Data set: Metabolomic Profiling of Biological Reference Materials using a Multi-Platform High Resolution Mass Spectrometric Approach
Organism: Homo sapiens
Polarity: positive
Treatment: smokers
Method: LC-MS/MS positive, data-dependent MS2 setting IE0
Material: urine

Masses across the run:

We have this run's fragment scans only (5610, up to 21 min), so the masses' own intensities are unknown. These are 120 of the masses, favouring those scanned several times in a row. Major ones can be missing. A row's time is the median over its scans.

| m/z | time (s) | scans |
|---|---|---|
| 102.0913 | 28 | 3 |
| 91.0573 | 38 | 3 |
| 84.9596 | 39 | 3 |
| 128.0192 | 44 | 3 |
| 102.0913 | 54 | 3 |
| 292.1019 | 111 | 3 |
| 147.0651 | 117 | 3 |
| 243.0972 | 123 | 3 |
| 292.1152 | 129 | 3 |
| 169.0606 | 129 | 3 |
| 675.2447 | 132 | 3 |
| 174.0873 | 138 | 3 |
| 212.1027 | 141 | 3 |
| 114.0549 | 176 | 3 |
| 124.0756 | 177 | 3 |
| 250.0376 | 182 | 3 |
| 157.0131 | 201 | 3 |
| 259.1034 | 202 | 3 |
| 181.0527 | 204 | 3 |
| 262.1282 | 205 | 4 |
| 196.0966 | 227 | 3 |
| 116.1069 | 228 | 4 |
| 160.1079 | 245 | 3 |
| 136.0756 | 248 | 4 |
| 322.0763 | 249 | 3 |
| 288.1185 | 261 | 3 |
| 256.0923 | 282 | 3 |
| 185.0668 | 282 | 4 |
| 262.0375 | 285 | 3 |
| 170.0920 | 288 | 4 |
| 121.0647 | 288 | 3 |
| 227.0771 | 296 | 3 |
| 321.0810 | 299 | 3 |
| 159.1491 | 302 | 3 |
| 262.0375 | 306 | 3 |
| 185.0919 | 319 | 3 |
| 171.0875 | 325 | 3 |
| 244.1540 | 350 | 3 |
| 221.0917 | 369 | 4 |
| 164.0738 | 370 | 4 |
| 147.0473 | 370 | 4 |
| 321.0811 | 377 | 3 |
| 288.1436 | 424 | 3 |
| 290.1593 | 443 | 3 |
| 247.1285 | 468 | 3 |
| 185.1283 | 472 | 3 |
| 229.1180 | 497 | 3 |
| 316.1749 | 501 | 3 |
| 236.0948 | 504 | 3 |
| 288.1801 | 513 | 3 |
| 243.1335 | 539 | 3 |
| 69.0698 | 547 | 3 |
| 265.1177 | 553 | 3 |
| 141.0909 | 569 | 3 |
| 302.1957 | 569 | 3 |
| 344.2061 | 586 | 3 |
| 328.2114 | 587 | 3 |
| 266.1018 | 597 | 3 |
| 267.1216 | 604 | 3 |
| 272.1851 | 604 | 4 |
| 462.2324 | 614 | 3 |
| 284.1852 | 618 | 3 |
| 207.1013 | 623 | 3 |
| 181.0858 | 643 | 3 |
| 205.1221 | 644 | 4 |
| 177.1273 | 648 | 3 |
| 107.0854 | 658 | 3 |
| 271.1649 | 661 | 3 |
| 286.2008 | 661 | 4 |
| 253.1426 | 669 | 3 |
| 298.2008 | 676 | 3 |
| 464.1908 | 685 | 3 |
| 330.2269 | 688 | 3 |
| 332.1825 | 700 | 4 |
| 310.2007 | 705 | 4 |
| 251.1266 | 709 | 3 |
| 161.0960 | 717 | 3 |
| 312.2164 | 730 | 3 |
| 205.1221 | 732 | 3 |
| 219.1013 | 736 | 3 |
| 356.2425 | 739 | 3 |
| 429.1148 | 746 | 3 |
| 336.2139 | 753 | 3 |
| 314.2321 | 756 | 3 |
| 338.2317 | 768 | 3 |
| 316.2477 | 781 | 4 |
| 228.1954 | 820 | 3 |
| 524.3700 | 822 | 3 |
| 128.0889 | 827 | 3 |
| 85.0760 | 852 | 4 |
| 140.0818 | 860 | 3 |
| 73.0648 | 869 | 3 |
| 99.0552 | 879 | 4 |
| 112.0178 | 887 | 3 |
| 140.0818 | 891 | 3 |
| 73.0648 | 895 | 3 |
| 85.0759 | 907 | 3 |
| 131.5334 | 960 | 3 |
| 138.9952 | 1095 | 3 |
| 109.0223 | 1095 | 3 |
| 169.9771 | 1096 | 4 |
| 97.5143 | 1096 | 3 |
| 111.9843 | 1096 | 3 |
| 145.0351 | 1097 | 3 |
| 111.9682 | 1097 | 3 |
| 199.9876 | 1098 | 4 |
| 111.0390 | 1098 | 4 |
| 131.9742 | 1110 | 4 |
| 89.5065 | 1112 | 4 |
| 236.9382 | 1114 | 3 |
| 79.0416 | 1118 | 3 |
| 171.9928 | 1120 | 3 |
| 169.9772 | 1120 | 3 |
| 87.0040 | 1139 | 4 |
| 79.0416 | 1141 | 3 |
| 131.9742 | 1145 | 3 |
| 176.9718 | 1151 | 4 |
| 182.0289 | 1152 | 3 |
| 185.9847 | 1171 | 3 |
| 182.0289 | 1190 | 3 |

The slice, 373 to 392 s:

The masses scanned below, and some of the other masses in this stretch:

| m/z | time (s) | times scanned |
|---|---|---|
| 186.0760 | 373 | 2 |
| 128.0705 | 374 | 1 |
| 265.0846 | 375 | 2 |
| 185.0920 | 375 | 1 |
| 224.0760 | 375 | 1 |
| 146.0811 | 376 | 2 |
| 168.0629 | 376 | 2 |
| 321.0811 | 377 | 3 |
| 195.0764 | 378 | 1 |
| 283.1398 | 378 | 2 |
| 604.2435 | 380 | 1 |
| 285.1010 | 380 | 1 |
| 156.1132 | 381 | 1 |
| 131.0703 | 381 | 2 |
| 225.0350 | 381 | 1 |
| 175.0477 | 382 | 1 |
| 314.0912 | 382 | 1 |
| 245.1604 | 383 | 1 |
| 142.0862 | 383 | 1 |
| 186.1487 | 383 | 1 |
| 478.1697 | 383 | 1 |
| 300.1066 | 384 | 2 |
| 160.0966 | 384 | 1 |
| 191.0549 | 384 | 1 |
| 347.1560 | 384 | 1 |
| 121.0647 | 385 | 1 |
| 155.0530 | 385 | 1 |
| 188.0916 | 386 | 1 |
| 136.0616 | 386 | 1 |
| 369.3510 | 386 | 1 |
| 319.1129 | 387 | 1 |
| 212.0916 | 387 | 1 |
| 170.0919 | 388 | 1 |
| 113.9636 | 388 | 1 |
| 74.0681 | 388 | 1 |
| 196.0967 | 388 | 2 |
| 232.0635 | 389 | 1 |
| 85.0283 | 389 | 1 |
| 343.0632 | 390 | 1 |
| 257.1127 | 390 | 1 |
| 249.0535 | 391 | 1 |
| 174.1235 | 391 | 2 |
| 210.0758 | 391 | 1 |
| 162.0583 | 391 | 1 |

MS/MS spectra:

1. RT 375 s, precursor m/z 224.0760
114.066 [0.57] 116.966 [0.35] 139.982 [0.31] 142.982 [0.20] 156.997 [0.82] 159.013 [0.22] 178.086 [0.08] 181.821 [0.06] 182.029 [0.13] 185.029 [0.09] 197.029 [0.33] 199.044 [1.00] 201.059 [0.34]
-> Losses from the precursor: C3H6 to 182.029. By mass alone: 114.066 C4H8N3O+.

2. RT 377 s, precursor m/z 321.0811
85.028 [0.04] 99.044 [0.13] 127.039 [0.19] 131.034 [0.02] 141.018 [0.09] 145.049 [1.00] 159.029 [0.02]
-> Likely formula C12H16O10 ([M+H]+, ion C12H17O10+). Likely class: Organooxygen compounds.
Peak formulas, by exact mass: 145.049: C6H9O4+; 141.018: C6H5O4+; 127.039: C6H7O3+; 99.044: C5H7O2+

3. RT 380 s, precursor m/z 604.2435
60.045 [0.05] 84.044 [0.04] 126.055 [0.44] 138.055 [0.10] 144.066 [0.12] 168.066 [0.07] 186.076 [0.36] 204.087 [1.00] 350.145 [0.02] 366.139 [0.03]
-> Ion formula C23H42NO17+; adduct and structure open. Likely class: Organooxygen compounds.
Peak formulas, by exact mass: 204.087: C8H14NO5+; 186.076: C8H12NO4+; 168.066: C8H10NO3+; 144.066: C6H10NO3+; 138.055: C7H8NO2+; 126.055: C6H8NO2+; 84.044: C4H6NO+; 60.045: C2H6NO+

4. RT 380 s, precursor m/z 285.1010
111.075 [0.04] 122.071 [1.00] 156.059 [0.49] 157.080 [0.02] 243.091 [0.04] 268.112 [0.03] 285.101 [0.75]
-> Likely formula C11H16N4O3S ([M+H]+, ion C11H17N4O3S+). Likely class: Carboxylic acids and derivatives.
Ranked candidates for C11H16N4O3S [M+H]+: CC(=O)NC(CSCc1cnc(C)nc1N)C(=O)O (in silico), p=0.23; something else, p=0.77
Peak formulas, by exact mass: 285.101: C11H17N4O3S+ (precursor); 156.059: C6H10N3S+; 122.071: C6H8N3+

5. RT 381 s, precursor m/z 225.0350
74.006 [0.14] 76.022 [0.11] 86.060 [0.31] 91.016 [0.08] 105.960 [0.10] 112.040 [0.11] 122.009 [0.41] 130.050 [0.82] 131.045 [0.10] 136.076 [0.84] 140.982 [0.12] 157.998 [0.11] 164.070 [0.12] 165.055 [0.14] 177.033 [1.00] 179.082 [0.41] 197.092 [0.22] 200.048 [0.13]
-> Losses from the precursor: CH4S to 177.033. By mass alone: 112.040 C5H6NO2+.

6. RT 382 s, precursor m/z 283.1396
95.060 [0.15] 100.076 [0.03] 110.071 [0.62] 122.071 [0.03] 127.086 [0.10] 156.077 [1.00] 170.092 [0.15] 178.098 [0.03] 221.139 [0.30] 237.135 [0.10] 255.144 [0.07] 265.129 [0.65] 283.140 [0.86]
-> Likely formula C12H18N4O4 ([M+H]+, ion C12H19N4O4+).
Peak formulas, by exact mass: 283.140: C12H19N4O4+ (precursor); 265.129: C12H17N4O3+ (loss of H2O); 237.135: C11H17N4O2+ (loss of CH2O2); 221.139: C11H17N4O+ (loss of CH2O3); 170.092: C7H12N3O2+; 156.077: C6H10N3O2+; 127.086: C6H11N2O+; 110.071: C5H8N3+; 95.060: C5H7N2+

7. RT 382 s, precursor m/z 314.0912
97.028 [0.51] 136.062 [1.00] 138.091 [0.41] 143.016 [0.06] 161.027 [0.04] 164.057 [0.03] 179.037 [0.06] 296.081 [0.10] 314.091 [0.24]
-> Likely 5'-Deoxy-5'-(methylsulfinyl)adenosine, C[S+]([O-])CC1OC(n2cnc3c(N)ncnc32)C(O)C1O (C11H15N5O4S, [M+H]+). Likely class: 5'-deoxyribonucleosides.
Ranked candidates for C11H15N5O4S [M+H]+: 5'-Deoxy-5'-(methylsulfinyl)adenosine, C[S+]([O-])CC1OC(n2cnc3c(N)ncnc32)C(O)C1O, p=0.71; something else, p=0.29
Peak formulas, by exact mass: 314.091: C11H16N5O4S+ (precursor); 296.081: C11H14N5O3S+ (loss of H2O); 179.037: C6H11O4S+; 143.016: C6H7O2S+; 138.091: C8H12NO+; 136.062: C5H6N5+ protonated adenine; 97.028: C5H5O2+

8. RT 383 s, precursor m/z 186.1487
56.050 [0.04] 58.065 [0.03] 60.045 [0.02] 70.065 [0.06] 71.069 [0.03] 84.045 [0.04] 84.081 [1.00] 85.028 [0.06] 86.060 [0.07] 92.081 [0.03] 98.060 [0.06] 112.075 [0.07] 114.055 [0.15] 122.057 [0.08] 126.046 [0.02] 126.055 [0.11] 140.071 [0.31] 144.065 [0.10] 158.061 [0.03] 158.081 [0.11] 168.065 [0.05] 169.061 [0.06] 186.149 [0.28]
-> Ion formula C10H20NO2+; adduct and structure open.
Peak formulas, by exact mass: 186.149: C10H20NO2+ (precursor); 114.055: C5H8NO2+ (loss of C5H12); 112.075: C6H10NO+ (loss of C4H10O); 98.060: C5H8NO+ (loss of C5H12O); 86.060: C4H8NO+; 85.028: C4H5O2+; 84.081: C5H10N+; 84.045: C4H6NO+; 70.065: C4H8N+; 56.050: C3H6N+

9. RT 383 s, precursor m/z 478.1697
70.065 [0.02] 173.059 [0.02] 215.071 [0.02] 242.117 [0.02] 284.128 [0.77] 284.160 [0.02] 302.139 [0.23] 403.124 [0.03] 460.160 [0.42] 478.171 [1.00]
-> Tentatively CN1CCC23c4c5ccc(OC6OC(C(=O)O)C(O)C(O)C6O)c4OC2C(=O)CCC3(O)C1C5 or a related isomer (C23H27NO10, [M+H]+). Likely class: Phenanthrenes and derivatives.
Ranked candidates for C23H27NO10 [M+H]+: CN1CCC23c4c5ccc(OC6OC(C(=O)O)C(O)C(O)C6O)c4OC2C(=O)CCC3(O)C1C5, p=0.41; CN1CCC23c4c5ccc(OC6OC(C(=O)O)C(O)C(O)C6O)c4OC2(O)C(O)C=CC3C1C5, p=0.03; something else, p=0.56
Peak formulas, by exact mass: 478.171: C23H28NO10+ (precursor); 460.160: C23H26NO9+ (loss of H2O); 302.139: C17H20NO4+; 284.128: C17H18NO3+

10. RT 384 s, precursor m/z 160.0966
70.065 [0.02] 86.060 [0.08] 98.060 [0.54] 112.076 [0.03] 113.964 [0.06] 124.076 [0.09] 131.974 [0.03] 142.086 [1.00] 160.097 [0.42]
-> Likely formula C7H13NO3 ([M+H]+, ion C7H14NO3+).
Ranked candidates for C7H13NO3 [M+H]+: 1-(2,3-dihydroxypropyl)pyrrolidin-2-one, O=C1CCCN1CC(O)CO (in silico), p=0.17; something else, p=0.83
Peak formulas, by exact mass: 160.097: C7H14NO3+ (precursor); 142.086: C7H12NO2+ (loss of H2O); 124.076: C7H10NO+ (loss of 2 H2O); 98.060: C5H8NO+ (loss of C2H6O2); 86.060: C4H8NO+ (loss of C3H6O2)

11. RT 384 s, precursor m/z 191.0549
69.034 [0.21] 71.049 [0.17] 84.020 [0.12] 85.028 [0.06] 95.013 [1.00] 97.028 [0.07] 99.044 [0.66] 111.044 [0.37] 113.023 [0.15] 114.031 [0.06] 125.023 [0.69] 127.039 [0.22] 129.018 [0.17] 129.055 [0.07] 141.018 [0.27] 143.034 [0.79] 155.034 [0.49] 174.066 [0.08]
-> Level 3: related to the [M+H]+ ion of ascorbic acid, OCC(O)c1oc(O)c(O)c1O, with +CH2 (+14.0157 Da). 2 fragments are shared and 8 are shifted. That gives C7H10O6 ([M+H]+). Reads as one more CH2 (methylated form or homolog). The link is tentative.
Peak formulas, by exact mass: 155.034: C7H7O4+ (loss of 2 H2O); 143.034: C6H7O4+ (loss of CH4O2); 141.018: C6H5O4+; 129.018: C5H5O4+ (loss of C2H6O2); 127.039: C6H7O3+ (loss of CH2O2 + H2O); 125.023: C6H5O3+; 113.023: C5H5O3+ (loss of C2H6O3); 111.044: C6H7O2+ (loss of CH4O4); 99.044: C5H7O2+ (loss of C2H4O4); 97.028: C5H5O2+ (loss of C2H6O4); 95.013: C5H3O2+; 85.028: C4H5O2+; 71.049: C4H7O+; 69.034: C4H5O+

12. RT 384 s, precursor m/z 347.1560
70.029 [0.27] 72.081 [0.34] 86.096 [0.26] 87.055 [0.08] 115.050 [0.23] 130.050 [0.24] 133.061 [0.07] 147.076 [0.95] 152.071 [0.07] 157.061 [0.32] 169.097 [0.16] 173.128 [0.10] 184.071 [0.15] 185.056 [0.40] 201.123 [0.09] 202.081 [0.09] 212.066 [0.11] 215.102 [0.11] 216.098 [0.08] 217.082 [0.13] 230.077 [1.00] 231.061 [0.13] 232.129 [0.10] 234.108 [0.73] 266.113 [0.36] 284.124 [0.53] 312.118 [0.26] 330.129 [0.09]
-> Likely formula C13H22N4O7 ([M+H]+, ion C13H23N4O7+).
Peak formulas, by exact mass: 330.129: C13H20N3O7+ (loss of NH3); 312.118: C13H18N3O6+ (loss of H2O + NH3); 284.124: C12H18N3O5+ (loss of CH5NO2); 266.113: C12H16N3O4+; 234.108: C8H16N3O5+; 232.129: C9H18N3O4+; 231.061: C8H11N2O6+; 230.077: C8H12N3O5+; 217.082: C8H13N2O5+; 216.098: C8H14N3O4+; 215.102: C9H15N2O4+; 212.066: C8H10N3O4+; 202.081: C7H12N3O4+; 201.123: C9H17N2O3+; 185.056: C7H9N2O4+; 184.071: C7H10N3O3+; 173.128: C8H17N2O2+; 169.097: C8H13N2O2+; 157.061: C6H9N2O3+; 152.071: C8H10NO2+; 147.076: C5H11N2O3+; 133.061: C4H9N2O3+; 130.050: C5H8NO3+; 115.050: C4H7N2O2+; 87.055: C3H7N2O+; 86.096: C5H12N+; 72.081: C4H10N+; 70.029: C3H4NO+

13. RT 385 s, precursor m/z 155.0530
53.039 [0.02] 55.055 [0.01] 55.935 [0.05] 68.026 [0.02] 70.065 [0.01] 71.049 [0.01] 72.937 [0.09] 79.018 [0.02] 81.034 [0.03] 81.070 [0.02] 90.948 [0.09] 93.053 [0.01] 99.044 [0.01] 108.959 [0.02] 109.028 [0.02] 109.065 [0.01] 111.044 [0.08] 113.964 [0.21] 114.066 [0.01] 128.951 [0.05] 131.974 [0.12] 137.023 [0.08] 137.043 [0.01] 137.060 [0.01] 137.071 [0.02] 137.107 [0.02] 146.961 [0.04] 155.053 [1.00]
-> By mass alone: 109.065 C7H9O+, 81.070 C6H9+, 81.034 C5H5O+, 79.018 C5H3O+, 71.049 C4H7O+, 55.055 C4H7+, 53.039 C4H5+.

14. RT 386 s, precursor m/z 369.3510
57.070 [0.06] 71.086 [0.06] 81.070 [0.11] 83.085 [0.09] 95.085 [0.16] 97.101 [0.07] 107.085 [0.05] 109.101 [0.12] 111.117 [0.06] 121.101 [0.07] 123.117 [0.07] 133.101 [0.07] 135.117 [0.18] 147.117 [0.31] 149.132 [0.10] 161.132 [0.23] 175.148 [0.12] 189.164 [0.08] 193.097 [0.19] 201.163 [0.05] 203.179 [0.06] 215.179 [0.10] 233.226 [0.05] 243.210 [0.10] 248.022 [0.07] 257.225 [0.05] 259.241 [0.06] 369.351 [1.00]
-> Tentatively Cholesterol, CC(C)CCCC(C)C1CCC2C3CC=C4CC(O)CCC4(C)C3CCC12C or a related isomer (C27H46O, [M+H-H2O]+).
Ranked candidates for C27H46O [M+H-H2O]+: Cholesterol, CC(C)CCCC(C)C1CCC2C3CC=C4CC(O)CCC4(C)C3CCC12C, p=0.30; something else, p=0.70
Peak formulas, by exact mass: 369.351: C27H45+ (precursor); 259.241: C19H31+; 243.210: C18H27+; 233.226: C17H29+; 215.179: C16H23+; 203.179: C15H23+; 201.163: C15H21+; 189.164: C14H21+; 175.148: C13H19+; 161.132: C12H17+; 149.132: C11H17+; 147.117: C11H15+; 135.117: C10H15+; 133.101: C10H13+; 123.117: C9H15+; 121.101: C9H13+; 111.117: C8H15+; 109.101: C8H13+; 107.085: C8H11+; 97.101: C7H13+; 95.085: C7H11+; 83.085: C6H11+; 81.070: C6H9+; 71.086: C5H11+; 57.070: C4H9+

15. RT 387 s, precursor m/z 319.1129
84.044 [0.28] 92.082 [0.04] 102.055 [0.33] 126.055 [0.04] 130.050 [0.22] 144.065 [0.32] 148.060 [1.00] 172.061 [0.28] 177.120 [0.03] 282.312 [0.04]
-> Tentatively CC(=O)NC(CCC(=O)O)C(=O)NC(CCC(=O)O)C(=O)O or a related isomer (C12H18N2O8, [M+H]+). Likely class: Carboxylic acids and derivatives.
Peak formulas, by exact mass: 172.061: C7H10NO4+; 148.060: C5H10NO4+; 144.065: C6H10NO3+; 130.050: C5H8NO3+; 126.055: C6H8NO2+; 102.055: C4H8NO2+; 84.044: C4H6NO+

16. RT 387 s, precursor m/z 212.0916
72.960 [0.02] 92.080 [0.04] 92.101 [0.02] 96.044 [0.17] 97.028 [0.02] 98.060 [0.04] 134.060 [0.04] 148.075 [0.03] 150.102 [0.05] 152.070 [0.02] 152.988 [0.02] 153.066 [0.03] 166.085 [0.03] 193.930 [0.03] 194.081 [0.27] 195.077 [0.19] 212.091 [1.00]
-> Best ion formula, uncertain: C10H14NO4+.
Peak formulas, by exact mass: 212.091: C10H14NO4+ (precursor); 194.081: C10H12NO3+ (loss of H2O); 166.085: C9H12NO2+ (loss of CH2O2); 152.070: C8H10NO2+ (loss of C2H4O2); 148.075: C9H10NO+ (loss of CH2O2 + H2O); 134.060: C8H8NO+ (loss of C2H6O3); 98.060: C5H8NO+; 97.028: C5H5O2+; 96.044: C5H6NO+

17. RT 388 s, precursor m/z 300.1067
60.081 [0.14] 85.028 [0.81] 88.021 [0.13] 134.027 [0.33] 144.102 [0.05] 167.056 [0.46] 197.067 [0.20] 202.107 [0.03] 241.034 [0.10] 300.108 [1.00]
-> Ion formula C13H18NO7+; adduct and structure open. A better scan would help confirm this.

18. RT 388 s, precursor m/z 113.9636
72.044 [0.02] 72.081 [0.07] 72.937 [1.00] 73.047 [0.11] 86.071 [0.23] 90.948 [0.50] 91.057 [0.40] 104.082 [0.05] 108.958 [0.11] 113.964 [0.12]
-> Likely iron adduct ion: FeC2H4NO+.

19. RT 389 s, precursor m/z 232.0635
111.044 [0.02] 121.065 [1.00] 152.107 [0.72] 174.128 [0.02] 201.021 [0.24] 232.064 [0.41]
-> [M+H]+ of C9H13NO4S: N-Methyltyramine sulfate, CNCCc1ccc(OS(=O)(=O)O)cc1. Likely class: Organic sulfuric acids and derivatives.
Ranked candidates for C9H13NO4S [M+H]+: N-Methyltyramine sulfate, CNCCc1ccc(OS(=O)(=O)O)cc1, p=0.93; something else, p=0.07
Peak formulas, by exact mass: 232.064: C9H14NO4S+ (precursor); 201.021: C8H9O4S+ (loss of CH5N); 152.107: C9H14NO+ (loss of SO3); 121.065: C8H9O+

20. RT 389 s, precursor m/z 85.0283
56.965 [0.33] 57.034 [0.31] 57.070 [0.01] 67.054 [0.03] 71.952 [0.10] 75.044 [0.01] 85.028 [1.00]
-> Likely formula C4H4O2 ([M+H]+, ion C4H5O2+).

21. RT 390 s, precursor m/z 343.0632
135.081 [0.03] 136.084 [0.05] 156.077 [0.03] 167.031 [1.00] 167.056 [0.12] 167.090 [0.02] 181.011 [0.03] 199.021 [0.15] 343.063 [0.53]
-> Likely formula C12H16O10 ([M+Na]+, ion C12H16NaO10+).
Peak formulas, by exact mass: 343.063: C12H16NaO10+ (precursor); 199.021: C6H8NaO6+; 167.056: C5H11O6+; 167.031: C6H8NaO4+

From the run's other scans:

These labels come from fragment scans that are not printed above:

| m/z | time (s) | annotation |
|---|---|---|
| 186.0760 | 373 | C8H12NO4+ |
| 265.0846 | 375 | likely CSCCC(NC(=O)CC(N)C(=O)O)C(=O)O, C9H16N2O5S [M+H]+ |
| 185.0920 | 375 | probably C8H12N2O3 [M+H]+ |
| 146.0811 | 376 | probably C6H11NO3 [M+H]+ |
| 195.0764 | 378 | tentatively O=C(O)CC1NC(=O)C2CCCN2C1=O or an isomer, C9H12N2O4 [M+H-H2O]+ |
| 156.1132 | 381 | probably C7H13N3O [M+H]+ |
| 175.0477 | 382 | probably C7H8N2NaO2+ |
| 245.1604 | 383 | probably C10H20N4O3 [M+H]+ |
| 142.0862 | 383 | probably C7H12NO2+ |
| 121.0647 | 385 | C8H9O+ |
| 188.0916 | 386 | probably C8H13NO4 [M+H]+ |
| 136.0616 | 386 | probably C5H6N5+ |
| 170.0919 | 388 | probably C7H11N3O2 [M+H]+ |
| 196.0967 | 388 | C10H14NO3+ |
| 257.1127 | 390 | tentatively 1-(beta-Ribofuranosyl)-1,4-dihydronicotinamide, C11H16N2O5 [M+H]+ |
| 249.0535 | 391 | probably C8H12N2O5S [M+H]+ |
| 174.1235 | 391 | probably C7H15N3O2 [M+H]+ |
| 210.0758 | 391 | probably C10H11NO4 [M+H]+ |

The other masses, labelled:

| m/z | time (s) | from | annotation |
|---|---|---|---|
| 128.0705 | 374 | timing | probably [M+H-H2O]+ of the molecule that gives 146.0811 (C6H11NO3) |
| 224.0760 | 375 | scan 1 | unknown |
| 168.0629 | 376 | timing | probably [M+Na]+ of the molecule that gives 146.0811 (C6H11NO3) |
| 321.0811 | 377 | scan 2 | probably C12H16O10 [M+H]+ |
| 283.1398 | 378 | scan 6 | probably C12H18N4O4 [M+H]+ |
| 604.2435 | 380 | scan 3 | C23H42NO17+ |
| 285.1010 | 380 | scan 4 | probably C11H16N4O3S [M+H]+ |
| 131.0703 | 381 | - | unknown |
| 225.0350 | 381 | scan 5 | unknown |
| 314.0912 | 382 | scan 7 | likely 5'-Deoxy-5'-(methylsulfinyl)adenosine, C11H15N5O4S [M+H]+ |
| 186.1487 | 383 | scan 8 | C10H20NO2+ |
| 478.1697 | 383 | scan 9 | tentatively CN1CCC23c4c5ccc(OC6OC(C(=O)O)C(O)C(O)C6O)c4OC2C(=O)CCC3(O)C1C5 or an isomer, C23H27NO10 [M+H]+ |
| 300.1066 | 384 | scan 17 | probably C13H18NO7+ |
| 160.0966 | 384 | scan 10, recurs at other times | probably C7H13NO3 [M+H]+ (perhaps background, or a peak's tail) |
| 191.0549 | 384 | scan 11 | probably C7H10O6 [M+H]+ |
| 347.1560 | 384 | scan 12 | probably C13H22N4O7 [M+H]+ |
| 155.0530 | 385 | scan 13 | unknown |
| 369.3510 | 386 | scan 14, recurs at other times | tentatively Cholesterol or an isomer, C27H46O [M+H-H2O]+ (perhaps background, or a peak's tail) |
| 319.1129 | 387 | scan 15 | tentatively CC(=O)NC(CCC(=O)O)C(=O)NC(CCC(=O)O)C(=O)O or an isomer, C12H18N2O8 [M+H]+ |
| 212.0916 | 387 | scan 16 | tentatively C10H14NO4+ |
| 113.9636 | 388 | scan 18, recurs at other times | probably an iron adduct ion (perhaps background, or a peak's tail) |
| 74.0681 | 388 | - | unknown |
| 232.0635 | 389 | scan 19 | N-Methyltyramine sulfate, C9H13NO4S [M+H]+ |
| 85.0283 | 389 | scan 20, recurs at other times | probably C4H4O2 [M+H]+ (perhaps background, or a peak's tail) |
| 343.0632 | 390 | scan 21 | probably C12H16O10 [M+Na]+ |
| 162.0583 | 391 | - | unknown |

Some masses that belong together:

- At 376 s, 3 masses probably come from one molecule, C6H11NO3: 146.0811 [M+H]+, 168.0629 [M+Na]+ and 128.0705 [M+H-H2O]+.